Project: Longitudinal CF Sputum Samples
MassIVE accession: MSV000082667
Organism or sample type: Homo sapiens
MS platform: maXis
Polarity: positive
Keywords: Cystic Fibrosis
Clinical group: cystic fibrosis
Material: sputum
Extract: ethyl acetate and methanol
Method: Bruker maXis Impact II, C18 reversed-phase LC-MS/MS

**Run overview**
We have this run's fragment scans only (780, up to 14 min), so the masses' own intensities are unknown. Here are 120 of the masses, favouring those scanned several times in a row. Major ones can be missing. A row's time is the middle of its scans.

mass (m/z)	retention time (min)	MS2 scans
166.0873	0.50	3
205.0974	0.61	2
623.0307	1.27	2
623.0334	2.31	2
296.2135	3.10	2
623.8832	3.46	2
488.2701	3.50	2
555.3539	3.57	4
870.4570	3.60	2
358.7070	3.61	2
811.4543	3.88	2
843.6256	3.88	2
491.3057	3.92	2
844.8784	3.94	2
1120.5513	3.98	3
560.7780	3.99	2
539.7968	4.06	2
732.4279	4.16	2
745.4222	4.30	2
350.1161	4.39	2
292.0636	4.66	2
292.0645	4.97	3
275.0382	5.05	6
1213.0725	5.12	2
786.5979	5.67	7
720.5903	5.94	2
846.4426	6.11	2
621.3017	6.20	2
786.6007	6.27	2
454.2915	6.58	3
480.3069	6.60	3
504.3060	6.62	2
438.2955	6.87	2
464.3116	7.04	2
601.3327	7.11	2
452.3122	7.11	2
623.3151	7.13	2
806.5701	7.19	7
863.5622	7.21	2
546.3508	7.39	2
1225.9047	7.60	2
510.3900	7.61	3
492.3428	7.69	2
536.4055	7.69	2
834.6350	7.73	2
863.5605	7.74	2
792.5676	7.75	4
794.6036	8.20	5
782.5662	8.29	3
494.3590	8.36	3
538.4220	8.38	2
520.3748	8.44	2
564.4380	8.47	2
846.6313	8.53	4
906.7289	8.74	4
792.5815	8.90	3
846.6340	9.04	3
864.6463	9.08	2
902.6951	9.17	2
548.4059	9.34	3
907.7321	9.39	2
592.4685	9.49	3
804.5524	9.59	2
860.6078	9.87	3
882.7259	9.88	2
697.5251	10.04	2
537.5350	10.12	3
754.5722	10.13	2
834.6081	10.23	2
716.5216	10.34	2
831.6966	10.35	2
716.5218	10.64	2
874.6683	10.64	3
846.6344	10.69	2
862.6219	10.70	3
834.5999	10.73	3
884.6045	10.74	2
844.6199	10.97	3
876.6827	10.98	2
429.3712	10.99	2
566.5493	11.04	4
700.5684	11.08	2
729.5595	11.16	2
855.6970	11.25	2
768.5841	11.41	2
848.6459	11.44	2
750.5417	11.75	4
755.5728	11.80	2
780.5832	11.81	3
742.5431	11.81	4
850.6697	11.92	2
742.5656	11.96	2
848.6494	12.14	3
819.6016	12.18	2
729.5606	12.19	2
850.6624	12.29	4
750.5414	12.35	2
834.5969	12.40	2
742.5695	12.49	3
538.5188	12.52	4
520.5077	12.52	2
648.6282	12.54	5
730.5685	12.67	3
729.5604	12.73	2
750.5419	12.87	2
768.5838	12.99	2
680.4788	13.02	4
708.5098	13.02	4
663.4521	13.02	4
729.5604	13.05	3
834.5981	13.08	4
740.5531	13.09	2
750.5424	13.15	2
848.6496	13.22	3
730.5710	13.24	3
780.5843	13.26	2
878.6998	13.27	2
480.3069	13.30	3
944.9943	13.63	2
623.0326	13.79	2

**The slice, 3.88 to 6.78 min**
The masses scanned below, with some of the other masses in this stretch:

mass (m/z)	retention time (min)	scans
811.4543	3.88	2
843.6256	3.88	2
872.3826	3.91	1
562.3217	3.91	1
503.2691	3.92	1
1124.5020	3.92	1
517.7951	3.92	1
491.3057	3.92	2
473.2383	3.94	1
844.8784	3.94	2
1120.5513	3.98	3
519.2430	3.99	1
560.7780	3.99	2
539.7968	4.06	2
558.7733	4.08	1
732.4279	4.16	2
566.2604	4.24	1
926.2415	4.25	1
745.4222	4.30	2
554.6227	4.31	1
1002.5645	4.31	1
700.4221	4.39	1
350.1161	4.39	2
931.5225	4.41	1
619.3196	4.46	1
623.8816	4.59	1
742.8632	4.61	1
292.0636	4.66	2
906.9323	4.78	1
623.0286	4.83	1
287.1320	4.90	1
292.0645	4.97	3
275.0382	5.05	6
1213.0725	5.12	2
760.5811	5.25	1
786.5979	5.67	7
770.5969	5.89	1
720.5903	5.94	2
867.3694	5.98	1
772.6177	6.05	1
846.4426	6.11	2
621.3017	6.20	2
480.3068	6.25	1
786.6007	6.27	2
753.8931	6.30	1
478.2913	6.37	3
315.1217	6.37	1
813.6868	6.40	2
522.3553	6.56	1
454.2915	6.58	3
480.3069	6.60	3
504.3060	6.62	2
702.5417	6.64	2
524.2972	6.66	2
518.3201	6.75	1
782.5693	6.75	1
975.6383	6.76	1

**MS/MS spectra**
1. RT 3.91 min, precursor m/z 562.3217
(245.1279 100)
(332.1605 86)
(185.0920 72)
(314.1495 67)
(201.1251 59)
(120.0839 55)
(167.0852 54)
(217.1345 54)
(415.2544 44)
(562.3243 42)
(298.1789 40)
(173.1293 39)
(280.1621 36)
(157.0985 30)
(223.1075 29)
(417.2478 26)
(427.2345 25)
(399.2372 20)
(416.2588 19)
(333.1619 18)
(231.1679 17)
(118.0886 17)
Likely formula C28H43N5O7 ([M+H]+, ion C28H44N5O7+). Likely class: Polypeptides.
Peak formulas, by exact mass: m/z 167.0852 C13H11+; m/z 185.0920 C8H13N2O3+; m/z 201.1251 C12H15N3+•; m/z 217.1345 C13H17N2O+; m/z 223.1075 C11H15N2O3+; m/z 245.1279 C14H17N2O2+; m/z 298.1789 C19H24NO2+; m/z 314.1495 C17H20N3O3+; m/z 332.1605 C17H22N3O4+; m/z 415.2544 C19H35N4O6+; m/z 417.2478 C22H33N4O4+; m/z 427.2345 C23H31N4O4+; m/z 562.3243 C28H44N5O7+ (precursor)
Candidates for C28H43N5O7 [M+H]+, with the chance of each: CCC(C)C(NC(=O)C(CO)NC(=O)C1CCCN1C(=O)C(N)Cc1ccccc1)C(=O)NC(C(=O)O)C(C)C (in silico) 0.07; CC(C)CC(NC(=O)C(CO)NC(=O)C1CCCN1C(=O)C(N)Cc1ccccc1)C(=O)NC(C(=O)O)C(C)C (in silico) 0.05; none of these 0.88

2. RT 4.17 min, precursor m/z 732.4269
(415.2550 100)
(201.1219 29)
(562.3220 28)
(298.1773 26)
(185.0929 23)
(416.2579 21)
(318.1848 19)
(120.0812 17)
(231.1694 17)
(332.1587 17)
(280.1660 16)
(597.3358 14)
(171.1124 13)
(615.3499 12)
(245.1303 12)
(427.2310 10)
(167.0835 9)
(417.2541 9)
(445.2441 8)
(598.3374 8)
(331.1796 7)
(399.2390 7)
Likely formula C36H57N7O9 ([M+H]+, ion C36H58N7O9+).
Peak formulas, by exact mass: m/z 120.0812 C8H10N+; m/z 171.1124 C8H15N2O2+; m/z 185.0929 C8H13N2O3+; m/z 201.1219 C9H17N2O3+; m/z 231.1694 C11H23N2O3+; m/z 245.1303 C19H17+; m/z 280.1660 C14H22N3O3+; m/z 318.1848 C22H24NO+; m/z 597.3358 C31H45N6O6+

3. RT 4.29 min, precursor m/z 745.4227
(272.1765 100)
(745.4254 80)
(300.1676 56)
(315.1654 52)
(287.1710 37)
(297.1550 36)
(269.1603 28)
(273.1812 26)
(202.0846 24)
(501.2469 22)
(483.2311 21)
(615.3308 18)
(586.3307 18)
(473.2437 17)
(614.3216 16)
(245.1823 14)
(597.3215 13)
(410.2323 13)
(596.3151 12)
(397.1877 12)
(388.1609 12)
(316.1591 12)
Likely formula C36H56N8O9 ([M+H]+, ion C36H57N8O9+). Likely class: Polypeptides.
Peak formulas, by exact mass: m/z 245.1823 C8H21N8O+; m/z 473.2437 C18H33N8O7+; m/z 596.3151 C30H42N7O6+; m/z 597.3215 C27H45N6O9+; m/z 615.3308 C34H43N6O5+; m/z 745.4254 C36H57N8O9+ (precursor)

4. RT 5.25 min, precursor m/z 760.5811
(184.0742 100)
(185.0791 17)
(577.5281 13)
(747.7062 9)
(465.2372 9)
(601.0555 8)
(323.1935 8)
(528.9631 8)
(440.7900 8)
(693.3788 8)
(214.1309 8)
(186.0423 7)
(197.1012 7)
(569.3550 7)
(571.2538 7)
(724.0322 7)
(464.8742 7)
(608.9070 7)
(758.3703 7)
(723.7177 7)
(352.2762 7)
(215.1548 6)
Fragments are those of a phosphatidylcholine. Mass fits PC 34:1, C42H82NO8P, as [M+H]+.
Peak formulas, by exact mass: m/z 577.5281 C34H74O4P+

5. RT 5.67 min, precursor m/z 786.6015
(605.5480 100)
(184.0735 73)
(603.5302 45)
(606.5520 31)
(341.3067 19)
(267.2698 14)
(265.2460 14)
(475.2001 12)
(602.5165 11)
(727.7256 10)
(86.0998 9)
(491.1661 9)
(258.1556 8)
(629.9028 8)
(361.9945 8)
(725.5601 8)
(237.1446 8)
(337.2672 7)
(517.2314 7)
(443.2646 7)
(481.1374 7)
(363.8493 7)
Fragments are those of a phosphatidylcholine. Mass fits PC 36:2, C44H84NO8P, as [M+H]+.
Peak formulas, by exact mass: m/z 341.3067 C24H39N+•; m/z 603.5302 C39H71O4+; m/z 605.5480 C39H73O4+

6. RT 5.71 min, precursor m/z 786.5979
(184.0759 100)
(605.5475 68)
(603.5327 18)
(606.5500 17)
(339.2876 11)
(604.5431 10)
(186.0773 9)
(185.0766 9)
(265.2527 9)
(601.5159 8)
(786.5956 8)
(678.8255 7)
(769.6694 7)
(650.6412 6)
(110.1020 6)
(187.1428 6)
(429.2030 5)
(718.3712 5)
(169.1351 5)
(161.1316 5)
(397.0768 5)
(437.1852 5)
The ion is C44H85NO8P+. Likely class: Glycerophospholipids.
Peak formulas, by exact mass: m/z 161.1316 C12H17+; m/z 265.2527 C18H33O+; m/z 339.2876 C21H39O3+; m/z 601.5159 C39H69O4+; m/z 603.5327 C39H71O4+; m/z 605.5475 C39H73O4+; m/z 650.6412 C42H84NO3+; m/z 786.5956 C44H85NO8P+ (precursor)

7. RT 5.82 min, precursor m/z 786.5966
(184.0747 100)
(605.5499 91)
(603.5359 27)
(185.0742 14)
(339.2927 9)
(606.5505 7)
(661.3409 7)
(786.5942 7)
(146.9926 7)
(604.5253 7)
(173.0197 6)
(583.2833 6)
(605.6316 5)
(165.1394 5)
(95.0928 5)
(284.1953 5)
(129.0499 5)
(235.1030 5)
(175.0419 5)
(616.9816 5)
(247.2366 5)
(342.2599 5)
Fragments are those of a phosphatidylcholine. Mass fits PC 36:2, C44H84NO8P, as [M+H]+.
Peak formulas, by exact mass: m/z 173.0197 C3H10O6P+; m/z 605.5499 C39H73O4+; m/z 786.5942 C44H85NO8P+ (precursor)

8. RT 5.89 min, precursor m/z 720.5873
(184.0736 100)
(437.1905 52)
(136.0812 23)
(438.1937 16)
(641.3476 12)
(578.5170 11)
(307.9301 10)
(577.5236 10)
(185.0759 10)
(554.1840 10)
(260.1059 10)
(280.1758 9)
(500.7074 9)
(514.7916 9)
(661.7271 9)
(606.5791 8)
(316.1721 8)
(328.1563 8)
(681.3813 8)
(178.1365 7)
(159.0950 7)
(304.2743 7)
[M+H]+ of PC O-32:0, C40H82NO7P (rule-based lipid annotation).
Peak formulas, by exact mass: m/z 606.5791 C39H76NO3+

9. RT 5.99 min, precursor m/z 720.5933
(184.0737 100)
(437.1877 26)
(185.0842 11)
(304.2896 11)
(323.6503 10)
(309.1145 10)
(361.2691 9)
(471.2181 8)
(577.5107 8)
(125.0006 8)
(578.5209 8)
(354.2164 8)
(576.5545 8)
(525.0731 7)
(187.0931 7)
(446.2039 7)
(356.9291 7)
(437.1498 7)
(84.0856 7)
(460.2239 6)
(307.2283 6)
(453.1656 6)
Tentatively the lipid PC O-32:0 (C40H82NO7P, [M+H]+). This scan alone may not settle the call.
Peak formulas, by exact mass: m/z 125.0006 C2H6O4P+; m/z 185.0842 C12H11NO+•; m/z 354.2164 C19H33NO3P+

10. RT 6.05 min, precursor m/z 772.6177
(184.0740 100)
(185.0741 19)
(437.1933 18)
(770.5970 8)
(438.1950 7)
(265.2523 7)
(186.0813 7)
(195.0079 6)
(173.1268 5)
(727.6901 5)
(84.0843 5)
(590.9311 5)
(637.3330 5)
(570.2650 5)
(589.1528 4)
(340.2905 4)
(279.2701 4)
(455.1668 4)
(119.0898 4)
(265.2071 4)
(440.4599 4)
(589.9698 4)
Level 3: PC O-36:2 | C44H86NO7P | [M+H]+.
Peak formulas, by exact mass: m/z 265.2523 C18H33O+

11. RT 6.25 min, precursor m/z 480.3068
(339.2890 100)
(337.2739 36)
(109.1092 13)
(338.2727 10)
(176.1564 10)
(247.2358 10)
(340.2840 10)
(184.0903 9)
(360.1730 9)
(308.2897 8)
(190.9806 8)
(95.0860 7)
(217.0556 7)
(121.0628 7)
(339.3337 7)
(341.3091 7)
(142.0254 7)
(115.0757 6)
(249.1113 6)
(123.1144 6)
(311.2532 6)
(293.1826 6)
Fragments are those of a lysophosphatidylethanolamine. Mass fits LPE 18:1, C23H46NO7P, as [M+H]+.
Peak formulas, by exact mass: m/z 95.0860 C7H11+; m/z 115.0757 C6H11O2+; m/z 142.0254 C2H9NO4P+; m/z 249.1113 C14H17O4+; m/z 337.2739 C21H37O3+; m/z 339.2890 C21H39O3+; m/z 340.2840 C20H38NO3+

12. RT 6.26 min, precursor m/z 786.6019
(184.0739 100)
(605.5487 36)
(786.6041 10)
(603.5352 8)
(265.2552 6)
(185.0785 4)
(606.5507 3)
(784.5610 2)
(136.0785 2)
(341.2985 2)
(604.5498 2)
phosphatidylcholine; PC 36:2; C44H84NO8P; [M+H]+. Sum composition; the individual chains are not resolved.
Peak formulas, by exact mass: m/z 603.5352 C39H71O4+; m/z 605.5487 C39H73O4+; m/z 786.6041 C44H85NO8P+ (precursor)

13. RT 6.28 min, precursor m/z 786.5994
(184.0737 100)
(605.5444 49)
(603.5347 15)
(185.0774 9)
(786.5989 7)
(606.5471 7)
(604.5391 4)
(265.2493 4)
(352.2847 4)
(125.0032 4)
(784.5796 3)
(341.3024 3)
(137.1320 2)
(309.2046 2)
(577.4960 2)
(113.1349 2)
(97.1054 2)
Fragments are those of a phosphatidylcholine. Mass fits PC 36:2, C44H84NO8P, as [M+H]+.
Peak formulas, by exact mass: m/z 603.5347 C39H71O4+; m/z 786.5989 C44H85NO8P+ (precursor)

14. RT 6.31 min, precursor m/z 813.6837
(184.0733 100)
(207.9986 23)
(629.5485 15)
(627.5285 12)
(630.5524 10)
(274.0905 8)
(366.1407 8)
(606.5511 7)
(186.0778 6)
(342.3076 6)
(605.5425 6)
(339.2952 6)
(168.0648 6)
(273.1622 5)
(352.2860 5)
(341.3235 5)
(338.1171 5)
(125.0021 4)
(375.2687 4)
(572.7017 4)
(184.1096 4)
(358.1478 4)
Lipid: SM 42:2;O2 (C47H93N2O6P, [M+H]+). Only the total of carbons and double bonds is known.
Peak formulas, by exact mass: m/z 168.0648 C8H10NO3+; m/z 184.1096 C6H19NO3P+; m/z 207.9986 C5H7NO6P+; m/z 375.2687 C27H35O+

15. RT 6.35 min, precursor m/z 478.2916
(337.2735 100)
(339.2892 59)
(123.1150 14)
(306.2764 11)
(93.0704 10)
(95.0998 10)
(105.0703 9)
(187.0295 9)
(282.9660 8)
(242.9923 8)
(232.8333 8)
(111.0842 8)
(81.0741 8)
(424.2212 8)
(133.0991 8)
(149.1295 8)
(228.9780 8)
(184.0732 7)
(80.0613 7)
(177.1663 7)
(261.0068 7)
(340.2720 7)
The ion is C23H45NO7P+. Likely class: Glycerophospholipids.
Peak formulas, by exact mass: m/z 93.0704 C7H9+; m/z 105.0703 C8H9+; m/z 306.2764 C20H36NO+; m/z 337.2735 C21H37O3+; m/z 339.2892 C21H39O3+

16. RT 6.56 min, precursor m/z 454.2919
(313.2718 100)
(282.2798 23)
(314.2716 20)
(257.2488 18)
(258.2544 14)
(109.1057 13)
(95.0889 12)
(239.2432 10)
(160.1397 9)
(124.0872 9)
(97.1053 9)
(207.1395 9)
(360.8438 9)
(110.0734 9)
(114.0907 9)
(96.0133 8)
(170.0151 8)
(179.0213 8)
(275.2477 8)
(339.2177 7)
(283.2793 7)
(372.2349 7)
Fragments are those of a lysophosphatidylethanolamine. Mass fits LPE 16:0, C21H44NO7P, as [M+H]+.
Peak formulas, by exact mass: m/z 114.0907 C6H12NO+; m/z 282.2798 C18H36NO+; m/z 313.2718 C19H37O3+

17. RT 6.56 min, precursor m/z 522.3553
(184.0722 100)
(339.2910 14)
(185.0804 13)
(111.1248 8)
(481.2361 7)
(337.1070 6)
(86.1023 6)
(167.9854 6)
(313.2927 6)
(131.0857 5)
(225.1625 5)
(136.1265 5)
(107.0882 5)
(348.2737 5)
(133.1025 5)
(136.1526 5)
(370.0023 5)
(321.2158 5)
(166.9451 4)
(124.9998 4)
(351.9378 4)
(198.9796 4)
The ion is C26H53NO7P+. Likely class: Glycerophospholipids.
Peak formulas, by exact mass: m/z 124.9998 C2H6O4P+; m/z 131.0857 C10H11+; m/z 185.0804 C9H13O4+; m/z 225.1625 C17H21+; m/z 321.2158 C16H34O4P+

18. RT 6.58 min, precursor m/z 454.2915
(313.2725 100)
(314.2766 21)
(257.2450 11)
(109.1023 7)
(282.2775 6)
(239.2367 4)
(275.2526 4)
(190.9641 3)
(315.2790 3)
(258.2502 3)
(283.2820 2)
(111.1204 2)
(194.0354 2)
lysophosphatidylethanolamine; LPE 16:0; C21H44NO7P; [M+H]+. The spectrum gives chain length, not branching or attachment site.
Peak formulas, by exact mass: m/z 257.2450 C16H33O2+; m/z 282.2775 C18H36NO+; m/z 313.2725 C19H37O3+

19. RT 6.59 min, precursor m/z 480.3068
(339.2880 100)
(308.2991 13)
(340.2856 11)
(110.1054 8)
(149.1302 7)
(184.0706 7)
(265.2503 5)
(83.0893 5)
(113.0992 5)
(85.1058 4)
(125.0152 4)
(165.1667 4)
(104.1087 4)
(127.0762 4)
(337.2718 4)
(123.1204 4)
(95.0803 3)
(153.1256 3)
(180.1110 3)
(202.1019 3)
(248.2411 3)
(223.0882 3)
The ion is C23H47NO7P+. Likely class: Glycerophospholipids.
Peak formulas, by exact mass: m/z 265.2503 C18H33O+; m/z 339.2880 C21H39O3+; m/z 340.2856 C20H38NO3+

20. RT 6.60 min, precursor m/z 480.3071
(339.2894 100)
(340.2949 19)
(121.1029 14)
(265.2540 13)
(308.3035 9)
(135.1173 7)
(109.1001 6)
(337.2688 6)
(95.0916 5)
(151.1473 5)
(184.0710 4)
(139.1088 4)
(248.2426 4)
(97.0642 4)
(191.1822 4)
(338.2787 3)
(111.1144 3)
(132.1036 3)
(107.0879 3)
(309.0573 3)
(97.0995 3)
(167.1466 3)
LPE 18:1, C23H46NO7P, [M+H]+; lysophosphatidylethanolamine by its class-specific fragments.
Peak formulas, by exact mass: m/z 109.1001 C8H13+; m/z 135.1173 C10H15+; m/z 151.1473 C11H19+; m/z 339.2894 C21H39O3+

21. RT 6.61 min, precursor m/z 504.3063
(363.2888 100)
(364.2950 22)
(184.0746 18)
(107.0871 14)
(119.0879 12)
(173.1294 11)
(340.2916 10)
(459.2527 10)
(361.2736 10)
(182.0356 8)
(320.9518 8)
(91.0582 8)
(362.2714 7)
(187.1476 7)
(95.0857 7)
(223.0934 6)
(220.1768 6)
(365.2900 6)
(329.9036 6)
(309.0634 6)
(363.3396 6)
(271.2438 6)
The ion is C25H47NO7P+. Likely class: Glycerophospholipids.
Peak formulas, by exact mass: m/z 95.0857 C7H11+; m/z 187.1476 C14H19+; m/z 361.2736 C23H37O3+; m/z 363.2888 C23H39O3+; m/z 459.2527 C23H40O7P+ (C2H7N lost)

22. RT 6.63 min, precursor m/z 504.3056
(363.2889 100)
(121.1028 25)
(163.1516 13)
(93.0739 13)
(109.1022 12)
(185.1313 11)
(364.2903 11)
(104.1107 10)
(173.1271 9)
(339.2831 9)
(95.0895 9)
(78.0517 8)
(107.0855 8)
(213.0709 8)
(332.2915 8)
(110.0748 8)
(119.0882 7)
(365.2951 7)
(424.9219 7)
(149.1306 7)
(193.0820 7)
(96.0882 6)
Level 3: LPE 20:3 | C25H46NO7P | [M+H]+.
Peak formulas, by exact mass: m/z 107.0855 C8H11+; m/z 185.1313 C14H17+; m/z 363.2889 C23H39O3+

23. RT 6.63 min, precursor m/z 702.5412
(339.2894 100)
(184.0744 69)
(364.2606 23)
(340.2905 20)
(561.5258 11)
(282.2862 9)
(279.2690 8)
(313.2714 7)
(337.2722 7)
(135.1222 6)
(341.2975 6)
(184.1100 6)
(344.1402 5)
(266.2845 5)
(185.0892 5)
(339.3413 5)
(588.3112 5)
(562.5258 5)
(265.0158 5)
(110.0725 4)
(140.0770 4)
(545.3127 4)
The ion is C39H77NO7P+. Likely class: Glycerophospholipids.
Peak formulas, by exact mass: m/z 184.1100 C6H19NO3P+; m/z 266.2845 C18H36N+; m/z 279.2690 C19H35O+; m/z 313.2714 C19H37O3+; m/z 337.2722 C21H37O3+; m/z 339.2894 C21H39O3+; m/z 561.5258 C37H69O3+

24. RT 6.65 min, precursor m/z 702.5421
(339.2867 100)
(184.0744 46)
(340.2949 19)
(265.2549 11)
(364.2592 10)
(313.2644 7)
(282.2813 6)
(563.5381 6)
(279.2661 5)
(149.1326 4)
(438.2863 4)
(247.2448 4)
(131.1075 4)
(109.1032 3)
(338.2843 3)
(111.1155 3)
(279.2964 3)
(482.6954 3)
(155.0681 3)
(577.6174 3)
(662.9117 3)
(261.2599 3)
The ion is C39H77NO7P+. Likely class: Glycerophospholipids.
Peak formulas, by exact mass: m/z 149.1326 C11H17+; m/z 279.2661 C19H35O+; m/z 339.2867 C21H39O3+; m/z 364.2592 C18H39NO4P+; m/z 563.5381 C37H71O3+

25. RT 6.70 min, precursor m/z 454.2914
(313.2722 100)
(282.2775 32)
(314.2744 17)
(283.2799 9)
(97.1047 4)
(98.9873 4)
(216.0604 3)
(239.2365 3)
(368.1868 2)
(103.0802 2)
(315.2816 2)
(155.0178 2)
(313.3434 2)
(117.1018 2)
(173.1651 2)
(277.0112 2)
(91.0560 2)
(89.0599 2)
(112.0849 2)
[M+H]+ of LPE 16:0, C21H44NO7P (rule-based lipid annotation).
Peak formulas, by exact mass: m/z 282.2775 C18H36NO+; m/z 313.2722 C19H37O3+

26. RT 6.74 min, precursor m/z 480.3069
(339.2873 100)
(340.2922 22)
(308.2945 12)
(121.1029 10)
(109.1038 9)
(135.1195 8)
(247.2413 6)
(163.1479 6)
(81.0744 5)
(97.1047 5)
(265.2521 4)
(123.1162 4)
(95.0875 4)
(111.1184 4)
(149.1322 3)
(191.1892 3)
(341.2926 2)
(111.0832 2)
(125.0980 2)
Lipid: LPE 18:1 (C23H46NO7P, [M+H]+).
Peak formulas, by exact mass: m/z 123.1162 C9H15+; m/z 163.1479 C12H19+; m/z 247.2413 C18H31+; m/z 265.2521 C18H33O+; m/z 308.2945 C20H38NO+; m/z 339.2873 C21H39O3+

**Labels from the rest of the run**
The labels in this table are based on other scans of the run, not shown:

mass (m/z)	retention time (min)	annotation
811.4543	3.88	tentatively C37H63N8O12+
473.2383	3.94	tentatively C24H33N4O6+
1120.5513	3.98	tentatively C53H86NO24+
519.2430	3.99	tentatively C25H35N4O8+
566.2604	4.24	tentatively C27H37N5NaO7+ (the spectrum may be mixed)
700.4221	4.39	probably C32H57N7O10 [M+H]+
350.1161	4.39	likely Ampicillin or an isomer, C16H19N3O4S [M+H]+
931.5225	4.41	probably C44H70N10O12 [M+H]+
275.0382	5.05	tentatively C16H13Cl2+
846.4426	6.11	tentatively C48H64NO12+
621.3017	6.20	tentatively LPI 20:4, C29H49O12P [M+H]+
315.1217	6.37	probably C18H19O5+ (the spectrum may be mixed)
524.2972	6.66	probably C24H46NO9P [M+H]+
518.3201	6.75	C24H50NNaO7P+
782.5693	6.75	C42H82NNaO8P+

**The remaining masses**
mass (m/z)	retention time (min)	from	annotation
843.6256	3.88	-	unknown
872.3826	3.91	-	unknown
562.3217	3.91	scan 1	probably C28H43N5O7 [M+H]+
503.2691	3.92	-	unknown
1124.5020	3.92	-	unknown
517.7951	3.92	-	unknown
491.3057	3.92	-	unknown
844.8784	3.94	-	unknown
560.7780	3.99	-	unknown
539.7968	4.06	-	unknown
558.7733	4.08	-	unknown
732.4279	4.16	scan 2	probably C36H57N7O9 [M+H]+
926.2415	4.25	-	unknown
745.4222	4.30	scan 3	probably C36H56N8O9 [M+H]+
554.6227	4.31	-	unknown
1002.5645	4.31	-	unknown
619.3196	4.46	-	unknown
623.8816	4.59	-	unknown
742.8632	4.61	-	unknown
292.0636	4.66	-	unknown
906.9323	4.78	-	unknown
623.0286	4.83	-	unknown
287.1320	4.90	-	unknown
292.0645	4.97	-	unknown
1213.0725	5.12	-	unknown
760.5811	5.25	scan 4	PC 34:1, C42H82NO8P [M+H]+
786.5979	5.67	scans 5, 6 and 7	PC 36:2, C44H84NO8P [M+H]+
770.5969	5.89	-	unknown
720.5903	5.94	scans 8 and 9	PC O-32:0, C40H82NO7P [M+H]+
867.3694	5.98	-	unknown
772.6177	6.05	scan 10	PC O-36:2, C44H86NO7P [M+H]+
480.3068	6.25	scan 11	LPE 18:1, C23H46NO7P [M+H]+
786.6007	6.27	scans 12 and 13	PC 36:2, C44H84NO8P [M+H]+
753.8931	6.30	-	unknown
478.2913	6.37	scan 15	C23H45NO7P+
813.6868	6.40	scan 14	SM 42:2;O2, C47H93N2O6P [M+H]+
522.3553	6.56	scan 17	C26H53NO7P+
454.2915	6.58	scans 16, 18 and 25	LPE 16:0, C21H44NO7P [M+H]+
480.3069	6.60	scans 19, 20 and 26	LPE 18:1, C23H46NO7P [M+H]+
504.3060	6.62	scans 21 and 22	LPE 20:3, C25H46NO7P [M+H]+
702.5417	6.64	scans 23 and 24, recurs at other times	C39H77NO7P+ (perhaps background, or a peak's tail)
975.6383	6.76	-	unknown